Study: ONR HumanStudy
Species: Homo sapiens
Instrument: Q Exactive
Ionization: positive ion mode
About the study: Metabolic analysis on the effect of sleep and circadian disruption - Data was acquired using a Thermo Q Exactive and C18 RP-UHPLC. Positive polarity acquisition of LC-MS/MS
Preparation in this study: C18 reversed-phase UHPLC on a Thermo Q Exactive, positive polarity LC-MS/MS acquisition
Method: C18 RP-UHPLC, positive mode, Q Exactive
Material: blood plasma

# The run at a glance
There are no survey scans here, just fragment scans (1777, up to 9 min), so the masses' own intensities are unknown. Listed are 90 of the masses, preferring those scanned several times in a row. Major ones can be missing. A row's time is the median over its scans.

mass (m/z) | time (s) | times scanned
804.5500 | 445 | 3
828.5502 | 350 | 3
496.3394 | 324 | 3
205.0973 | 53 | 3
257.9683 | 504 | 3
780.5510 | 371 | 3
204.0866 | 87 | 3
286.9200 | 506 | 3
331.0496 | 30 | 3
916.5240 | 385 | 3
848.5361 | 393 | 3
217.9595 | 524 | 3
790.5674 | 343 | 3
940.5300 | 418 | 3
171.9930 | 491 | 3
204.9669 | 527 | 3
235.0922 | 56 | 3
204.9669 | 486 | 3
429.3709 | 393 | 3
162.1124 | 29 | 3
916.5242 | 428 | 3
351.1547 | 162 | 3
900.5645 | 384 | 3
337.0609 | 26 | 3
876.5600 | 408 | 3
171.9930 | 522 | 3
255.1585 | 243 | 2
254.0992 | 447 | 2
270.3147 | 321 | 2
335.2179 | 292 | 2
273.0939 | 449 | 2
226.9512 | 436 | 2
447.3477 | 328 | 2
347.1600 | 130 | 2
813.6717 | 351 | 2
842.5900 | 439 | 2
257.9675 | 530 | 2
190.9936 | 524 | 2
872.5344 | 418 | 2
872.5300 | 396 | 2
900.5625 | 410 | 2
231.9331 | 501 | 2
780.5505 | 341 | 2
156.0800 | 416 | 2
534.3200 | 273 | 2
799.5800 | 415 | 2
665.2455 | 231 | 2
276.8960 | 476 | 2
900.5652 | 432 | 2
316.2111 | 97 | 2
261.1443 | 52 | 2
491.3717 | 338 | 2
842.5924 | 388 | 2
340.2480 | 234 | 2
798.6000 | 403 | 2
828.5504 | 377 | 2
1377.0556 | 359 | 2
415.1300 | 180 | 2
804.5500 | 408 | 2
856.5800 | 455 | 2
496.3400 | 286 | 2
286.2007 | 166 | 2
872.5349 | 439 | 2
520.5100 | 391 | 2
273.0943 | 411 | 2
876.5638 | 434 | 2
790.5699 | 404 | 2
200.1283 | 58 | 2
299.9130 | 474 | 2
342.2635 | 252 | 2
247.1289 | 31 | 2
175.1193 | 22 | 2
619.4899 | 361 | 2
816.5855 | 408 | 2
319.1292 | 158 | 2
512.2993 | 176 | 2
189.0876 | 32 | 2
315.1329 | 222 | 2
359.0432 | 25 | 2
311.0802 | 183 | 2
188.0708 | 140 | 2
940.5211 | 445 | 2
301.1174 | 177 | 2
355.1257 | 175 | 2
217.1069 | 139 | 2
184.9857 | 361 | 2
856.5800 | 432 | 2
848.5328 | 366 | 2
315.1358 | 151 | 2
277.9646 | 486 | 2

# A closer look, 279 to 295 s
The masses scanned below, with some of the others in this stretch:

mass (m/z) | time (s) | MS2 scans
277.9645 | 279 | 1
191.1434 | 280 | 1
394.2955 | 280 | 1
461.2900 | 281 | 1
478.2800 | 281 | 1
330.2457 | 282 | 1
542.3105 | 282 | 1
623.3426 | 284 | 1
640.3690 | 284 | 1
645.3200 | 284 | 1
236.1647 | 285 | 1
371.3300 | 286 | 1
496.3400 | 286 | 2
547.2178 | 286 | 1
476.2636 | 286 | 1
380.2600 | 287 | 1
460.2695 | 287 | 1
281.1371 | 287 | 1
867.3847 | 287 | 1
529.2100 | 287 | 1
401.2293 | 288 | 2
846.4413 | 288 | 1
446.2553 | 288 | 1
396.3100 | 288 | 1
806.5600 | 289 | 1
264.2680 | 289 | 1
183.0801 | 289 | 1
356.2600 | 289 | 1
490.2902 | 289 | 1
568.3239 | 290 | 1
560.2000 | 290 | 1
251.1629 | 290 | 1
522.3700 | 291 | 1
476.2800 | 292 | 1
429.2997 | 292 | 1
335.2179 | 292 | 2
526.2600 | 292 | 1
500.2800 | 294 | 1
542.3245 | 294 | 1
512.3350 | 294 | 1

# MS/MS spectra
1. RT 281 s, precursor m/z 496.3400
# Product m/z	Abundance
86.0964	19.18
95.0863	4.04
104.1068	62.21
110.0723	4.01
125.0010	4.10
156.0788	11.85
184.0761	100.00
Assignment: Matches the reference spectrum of LPC 16:0: C24H51NO7P, ion [M]+. Class: lysophosphatidylcholine.
Peak formulas, by exact mass:
- 184.0761 C12H10NO+
- 104.1068 C5H14NO+
- 86.0964 C5H12N+

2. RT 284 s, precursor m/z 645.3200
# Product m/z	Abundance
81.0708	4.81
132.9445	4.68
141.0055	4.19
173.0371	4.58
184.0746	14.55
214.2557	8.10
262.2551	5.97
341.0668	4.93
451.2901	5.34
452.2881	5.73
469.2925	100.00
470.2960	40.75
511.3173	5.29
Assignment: Ion C33H50NaO11+, likely [M+Na]+ of C33H50O11; structure open. Likely class: Steroids and steroid derivatives.
Peak formulas, by exact mass:
- 469.2925 C27H42NaO5+
- 451.2901 C22H43O9+
- 341.0668 C18H13O7+
- 81.0708 C6H9+

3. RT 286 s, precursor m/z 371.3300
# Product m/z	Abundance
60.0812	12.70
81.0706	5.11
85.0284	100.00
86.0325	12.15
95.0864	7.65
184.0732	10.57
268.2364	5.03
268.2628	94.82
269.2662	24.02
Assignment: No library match. No confident formula. Small ions: 95.0864 C7H11+, 85.0284 C4H5O2+, 81.0706 C6H9+, 60.0812 C3H10N+. Often a marker: 85.0284 (the acylcarnitine marker); isomers are possible.

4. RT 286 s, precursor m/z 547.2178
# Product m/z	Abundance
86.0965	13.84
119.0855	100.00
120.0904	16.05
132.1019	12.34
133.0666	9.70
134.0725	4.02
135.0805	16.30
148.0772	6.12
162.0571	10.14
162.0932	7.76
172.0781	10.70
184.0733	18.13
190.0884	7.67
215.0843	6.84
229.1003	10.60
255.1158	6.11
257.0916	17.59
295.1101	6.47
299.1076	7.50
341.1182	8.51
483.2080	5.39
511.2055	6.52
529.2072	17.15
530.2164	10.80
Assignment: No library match. No confident formula. Mass differences fit H2O to 529.2072. Small ions: 135.0805 C9H11O+, 119.0855 C9H11+, 86.0965 C5H12N+.

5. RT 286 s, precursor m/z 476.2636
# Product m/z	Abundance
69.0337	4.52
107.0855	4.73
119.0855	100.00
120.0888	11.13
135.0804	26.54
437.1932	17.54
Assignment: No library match. Ranked ion formulas (unconfirmed): C26H38NO7+, score 0.51. Assuming C26H38NO7+: fragment formulas: 135.0804 C9H11O+, 119.0855 C9H11+, 107.0855 C8H11+, 69.0337 C4H5O+.

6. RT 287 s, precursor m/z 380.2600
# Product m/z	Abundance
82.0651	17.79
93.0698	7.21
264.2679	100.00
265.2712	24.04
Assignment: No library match. No confident formula. Small ions: 93.0698 C7H9+, 82.0651 C5H8N+.

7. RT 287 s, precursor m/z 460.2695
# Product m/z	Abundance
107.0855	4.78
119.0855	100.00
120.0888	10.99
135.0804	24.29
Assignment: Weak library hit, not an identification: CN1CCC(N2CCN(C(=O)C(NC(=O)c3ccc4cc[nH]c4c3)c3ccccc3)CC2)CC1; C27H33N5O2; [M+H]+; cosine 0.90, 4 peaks. No confident formula. Small ions: 119.0855 C9H11+.

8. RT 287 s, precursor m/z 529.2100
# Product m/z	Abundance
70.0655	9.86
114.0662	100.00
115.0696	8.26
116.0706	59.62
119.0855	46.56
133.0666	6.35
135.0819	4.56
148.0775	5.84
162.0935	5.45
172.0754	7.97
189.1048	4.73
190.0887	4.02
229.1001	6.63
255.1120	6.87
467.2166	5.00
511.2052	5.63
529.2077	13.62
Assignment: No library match. No confident formula. Small ions: 119.0855 C9H11+, 116.0706 C5H10NO2+, 70.0655 C4H8N+.

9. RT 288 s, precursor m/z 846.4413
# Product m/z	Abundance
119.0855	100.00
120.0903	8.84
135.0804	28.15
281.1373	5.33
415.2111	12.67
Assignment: Ion formula probably C48H64NO12+. Another ion of the same compound would help confirm this.
Peak formulas, by exact mass:
- 415.2111 C24H31O6+
- 281.1373 C15H21O5+
- 135.0804 C9H11O+
- 119.0855 C9H11+

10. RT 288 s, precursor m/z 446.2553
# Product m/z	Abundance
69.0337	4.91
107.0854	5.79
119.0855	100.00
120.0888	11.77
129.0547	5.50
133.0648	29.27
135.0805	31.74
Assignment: Ion C25H36NO6+, likely [M+NH4]+ of C25H32O6; structure open.
Peak formulas, by exact mass:
- 135.0805 C9H11O+
- 133.0648 C9H9O+
- 129.0547 C6H9O3+
- 119.0855 C9H11+
- 107.0854 C8H11+
- 69.0337 C4H5O+
Candidates for C25H32O6 [M+NH4]+, with the chance of each:
- Cc1ccc(C2OC(C(O)CO)C3OC(c4ccc(C)c(C)c4)OC(C)C3O2)cc1C: 13%
- Cc1ccc(C2OC3COC(c4ccc(C(C)C)cc4)OC3C(C(O)CO)O2)cc1C: 9%
- Cc1ccc(C2OCC3OC(c4ccc(C(C)C)cc4)OC(C(O)CO)C3O2)cc1C: 5%
- other: 73%

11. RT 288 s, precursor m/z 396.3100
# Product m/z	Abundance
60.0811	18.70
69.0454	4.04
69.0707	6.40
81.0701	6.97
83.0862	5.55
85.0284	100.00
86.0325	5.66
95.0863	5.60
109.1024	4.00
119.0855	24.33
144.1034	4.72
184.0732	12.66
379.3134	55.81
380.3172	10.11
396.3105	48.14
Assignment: Probably CAR 16:2, C23H42NO4, as [M]+.
Peak formulas, by exact mass:
- 396.3105 C23H42NO4+ (precursor)
- 119.0855 C9H11+
- 95.0863 C7H11+
- 85.0284 C4H5O2+
- 83.0862 C6H11+
- 81.0701 C6H9+
- 69.0707 C5H9+
- 60.0811 C3H10N+

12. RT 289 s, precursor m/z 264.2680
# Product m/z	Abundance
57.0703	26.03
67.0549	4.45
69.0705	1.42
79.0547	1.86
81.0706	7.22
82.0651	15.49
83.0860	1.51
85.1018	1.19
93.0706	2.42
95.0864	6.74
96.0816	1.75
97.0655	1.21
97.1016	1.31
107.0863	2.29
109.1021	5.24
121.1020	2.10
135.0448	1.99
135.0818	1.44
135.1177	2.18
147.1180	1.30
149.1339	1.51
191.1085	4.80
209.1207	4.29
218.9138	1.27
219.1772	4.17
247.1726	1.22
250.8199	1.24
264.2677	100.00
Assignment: The ion is C18H34N+. This scan alone may not settle the call.
Peak formulas, by exact mass:
- 264.2677 C18H34N+ (precursor)
- 135.1177 C10H15+
- 121.1020 C9H13+
- 109.1021 C8H13+
- 107.0863 C8H11+
- 97.1016 C7H13+
- 96.0816 C6H10N+
- 95.0864 C7H11+
- 93.0706 C7H9+
- 85.1018 C6H13+
- 83.0860 C6H11+
- 82.0651 C5H8N+
- 81.0706 C6H9+
- 79.0547 C6H7+
- 69.0705 C5H9+
- 67.0549 C5H7+
- 57.0703 C4H9+

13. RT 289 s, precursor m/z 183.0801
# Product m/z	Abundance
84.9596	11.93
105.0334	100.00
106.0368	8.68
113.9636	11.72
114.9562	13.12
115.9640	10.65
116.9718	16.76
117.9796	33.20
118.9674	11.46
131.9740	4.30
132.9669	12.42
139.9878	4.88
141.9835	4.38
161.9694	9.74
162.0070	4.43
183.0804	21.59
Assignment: [M+H]+ of C13H10O, probably Benzophenone, O=C(c1ccccc1)c1ccccc1.

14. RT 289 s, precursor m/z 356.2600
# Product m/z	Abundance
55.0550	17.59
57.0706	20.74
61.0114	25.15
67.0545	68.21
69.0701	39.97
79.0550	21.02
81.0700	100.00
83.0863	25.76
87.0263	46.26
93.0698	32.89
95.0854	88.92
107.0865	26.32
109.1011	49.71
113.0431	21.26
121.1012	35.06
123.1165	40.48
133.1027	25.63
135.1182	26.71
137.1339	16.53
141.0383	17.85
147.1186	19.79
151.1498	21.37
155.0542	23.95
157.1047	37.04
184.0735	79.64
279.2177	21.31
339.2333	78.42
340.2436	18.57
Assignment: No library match. No confident formula. Mass differences fit NH3 to 339.2333. Small ions: 123.1165 C9H15+, 121.1012 C9H13+, 109.1011 C8H13+, 95.0854 C7H11+, 93.0698 C7H9+, 83.0863 C6H11+, 81.0700 C6H9+, 79.0550 C6H7+, 69.0701 C5H9+, 67.0545 C5H7+, 57.0706 C4H9+, 55.0550 C4H7+.

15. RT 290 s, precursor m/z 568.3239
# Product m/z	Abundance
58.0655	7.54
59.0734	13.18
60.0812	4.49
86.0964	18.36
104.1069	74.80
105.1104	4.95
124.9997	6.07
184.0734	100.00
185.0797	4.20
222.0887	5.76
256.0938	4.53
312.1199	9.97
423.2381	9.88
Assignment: A weak lead: PC 18:1;O2, C26H50NO10P, [M+H]+.
Peak formulas, by exact mass:
- 423.2381 C23H35O7+
- 312.1199 C11H23NO7P+
- 256.0938 C8H19NO6P+
- 222.0887 C8H17NO4P+
- 184.0734 C5H15NO4P+
- 124.9997 C2H6O4P+
- 104.1069 C5H14NO+
- 86.0964 C5H12N+
- 60.0812 C3H10N+
- 58.0655 C3H8N+

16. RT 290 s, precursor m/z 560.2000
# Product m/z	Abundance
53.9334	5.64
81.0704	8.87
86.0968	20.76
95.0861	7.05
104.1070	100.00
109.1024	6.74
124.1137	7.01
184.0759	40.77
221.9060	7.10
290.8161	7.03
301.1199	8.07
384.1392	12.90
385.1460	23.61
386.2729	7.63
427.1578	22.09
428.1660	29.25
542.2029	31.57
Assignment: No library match. No confident formula. Small ions: 104.1070 C5H14NO+, 95.0861 C7H11+, 86.0968 C5H12N+, 81.0704 C6H9+. Often a marker: 104.1070 (choline); isomers are possible.

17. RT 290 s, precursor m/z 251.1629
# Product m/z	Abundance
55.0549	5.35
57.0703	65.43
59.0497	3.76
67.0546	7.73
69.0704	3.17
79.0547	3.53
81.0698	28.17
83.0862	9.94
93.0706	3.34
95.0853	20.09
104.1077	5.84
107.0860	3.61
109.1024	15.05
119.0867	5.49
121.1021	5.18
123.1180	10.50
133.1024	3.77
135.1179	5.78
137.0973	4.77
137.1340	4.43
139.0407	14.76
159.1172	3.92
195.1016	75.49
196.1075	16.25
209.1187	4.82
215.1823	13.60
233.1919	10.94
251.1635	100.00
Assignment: Ion C15H23O3+, likely [M+H]+ of C15H22O3; structure open.
Peak formulas, by exact mass:
- 251.1635 C15H23O3+ (precursor)
- 195.1016 C11H15O3+ loss of C4H8
- 159.1172 C12H15+ loss of C3H8O3
- 121.1021 C9H13+
- 107.0860 C8H11+
- 95.0853 C7H11+
- 93.0706 C7H9+
- 83.0862 C6H11+
- 81.0698 C6H9+
- 79.0547 C6H7+
- 69.0704 C5H9+
- 67.0546 C5H7+
- 59.0497 C3H7O+
- 57.0703 C4H9+
- 55.0549 C4H7+
Candidates for C15H22O3 [M+H]+, with the chance of each:
- 3,5-Di-Tert-Butyl-4-Hydroxybenzoic Acid, CC(C)(C)c1cc(C(=O)O)cc(C(C)(C)C)c1O: 15%
- other: 85%

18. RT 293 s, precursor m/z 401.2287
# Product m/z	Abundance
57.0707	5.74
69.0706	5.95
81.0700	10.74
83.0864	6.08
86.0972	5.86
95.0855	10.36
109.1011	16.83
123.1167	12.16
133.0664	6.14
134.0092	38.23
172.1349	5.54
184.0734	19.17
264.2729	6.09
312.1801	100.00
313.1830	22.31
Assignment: Ion formula probably C22H34NaO5+. Another ion of the same compound would help confirm this. Some main peaks are unassigned, so the spectrum may be mixed.

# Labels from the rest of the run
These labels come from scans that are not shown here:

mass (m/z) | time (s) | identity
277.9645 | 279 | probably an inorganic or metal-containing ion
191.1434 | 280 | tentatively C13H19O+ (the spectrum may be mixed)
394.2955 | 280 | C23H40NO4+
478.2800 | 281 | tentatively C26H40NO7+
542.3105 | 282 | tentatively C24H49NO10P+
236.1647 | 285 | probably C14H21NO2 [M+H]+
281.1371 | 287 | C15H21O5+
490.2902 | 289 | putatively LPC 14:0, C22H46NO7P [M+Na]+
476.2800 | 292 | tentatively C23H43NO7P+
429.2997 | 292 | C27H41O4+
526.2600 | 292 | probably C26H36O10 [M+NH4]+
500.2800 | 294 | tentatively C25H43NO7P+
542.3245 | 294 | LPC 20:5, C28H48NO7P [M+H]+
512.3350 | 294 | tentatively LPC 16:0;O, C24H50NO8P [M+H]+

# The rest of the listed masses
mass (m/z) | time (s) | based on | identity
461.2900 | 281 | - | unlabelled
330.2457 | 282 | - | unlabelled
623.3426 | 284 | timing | probably [M+H]+ of the molecule that gives 645.3200 (C33H50O11)
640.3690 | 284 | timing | probably [M+NH4]+ of the molecule that gives 645.3200 (C33H50O11)
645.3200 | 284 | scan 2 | probably C33H50O11 [M+Na]+
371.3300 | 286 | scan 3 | unlabelled
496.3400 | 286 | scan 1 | putatively LPC 16:0, C24H51NO7P [M]+
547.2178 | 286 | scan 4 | unlabelled
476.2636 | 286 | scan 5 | unlabelled
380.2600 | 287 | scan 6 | unlabelled
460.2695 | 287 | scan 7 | unlabelled
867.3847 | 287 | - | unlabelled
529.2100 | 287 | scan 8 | unlabelled
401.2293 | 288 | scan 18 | tentatively C22H34NaO5+ (the spectrum may be mixed)
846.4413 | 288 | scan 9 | tentatively C48H64NO12+
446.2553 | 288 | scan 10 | probably C25H32O6 [M+NH4]+
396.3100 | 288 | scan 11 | likely CAR 16:2, C23H42NO4 [M]+
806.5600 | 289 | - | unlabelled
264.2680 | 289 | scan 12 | probably C18H34N+
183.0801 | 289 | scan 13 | likely Benzophenone, C13H10O [M+H]+, usually a lab contaminant
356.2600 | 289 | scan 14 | unlabelled
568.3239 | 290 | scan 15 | tentatively PC 18:1;O2, C26H50NO10P [M+H]+
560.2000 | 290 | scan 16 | unlabelled
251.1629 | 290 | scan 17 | probably C15H22O3 [M+H]+
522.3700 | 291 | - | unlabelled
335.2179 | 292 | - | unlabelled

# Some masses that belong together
- At 284 s, 3 masses probably come from one molecule, C33H50O11: 645.3200 [M+Na]+, 623.3426 [M+H]+ and 640.3690 [M+NH4]+.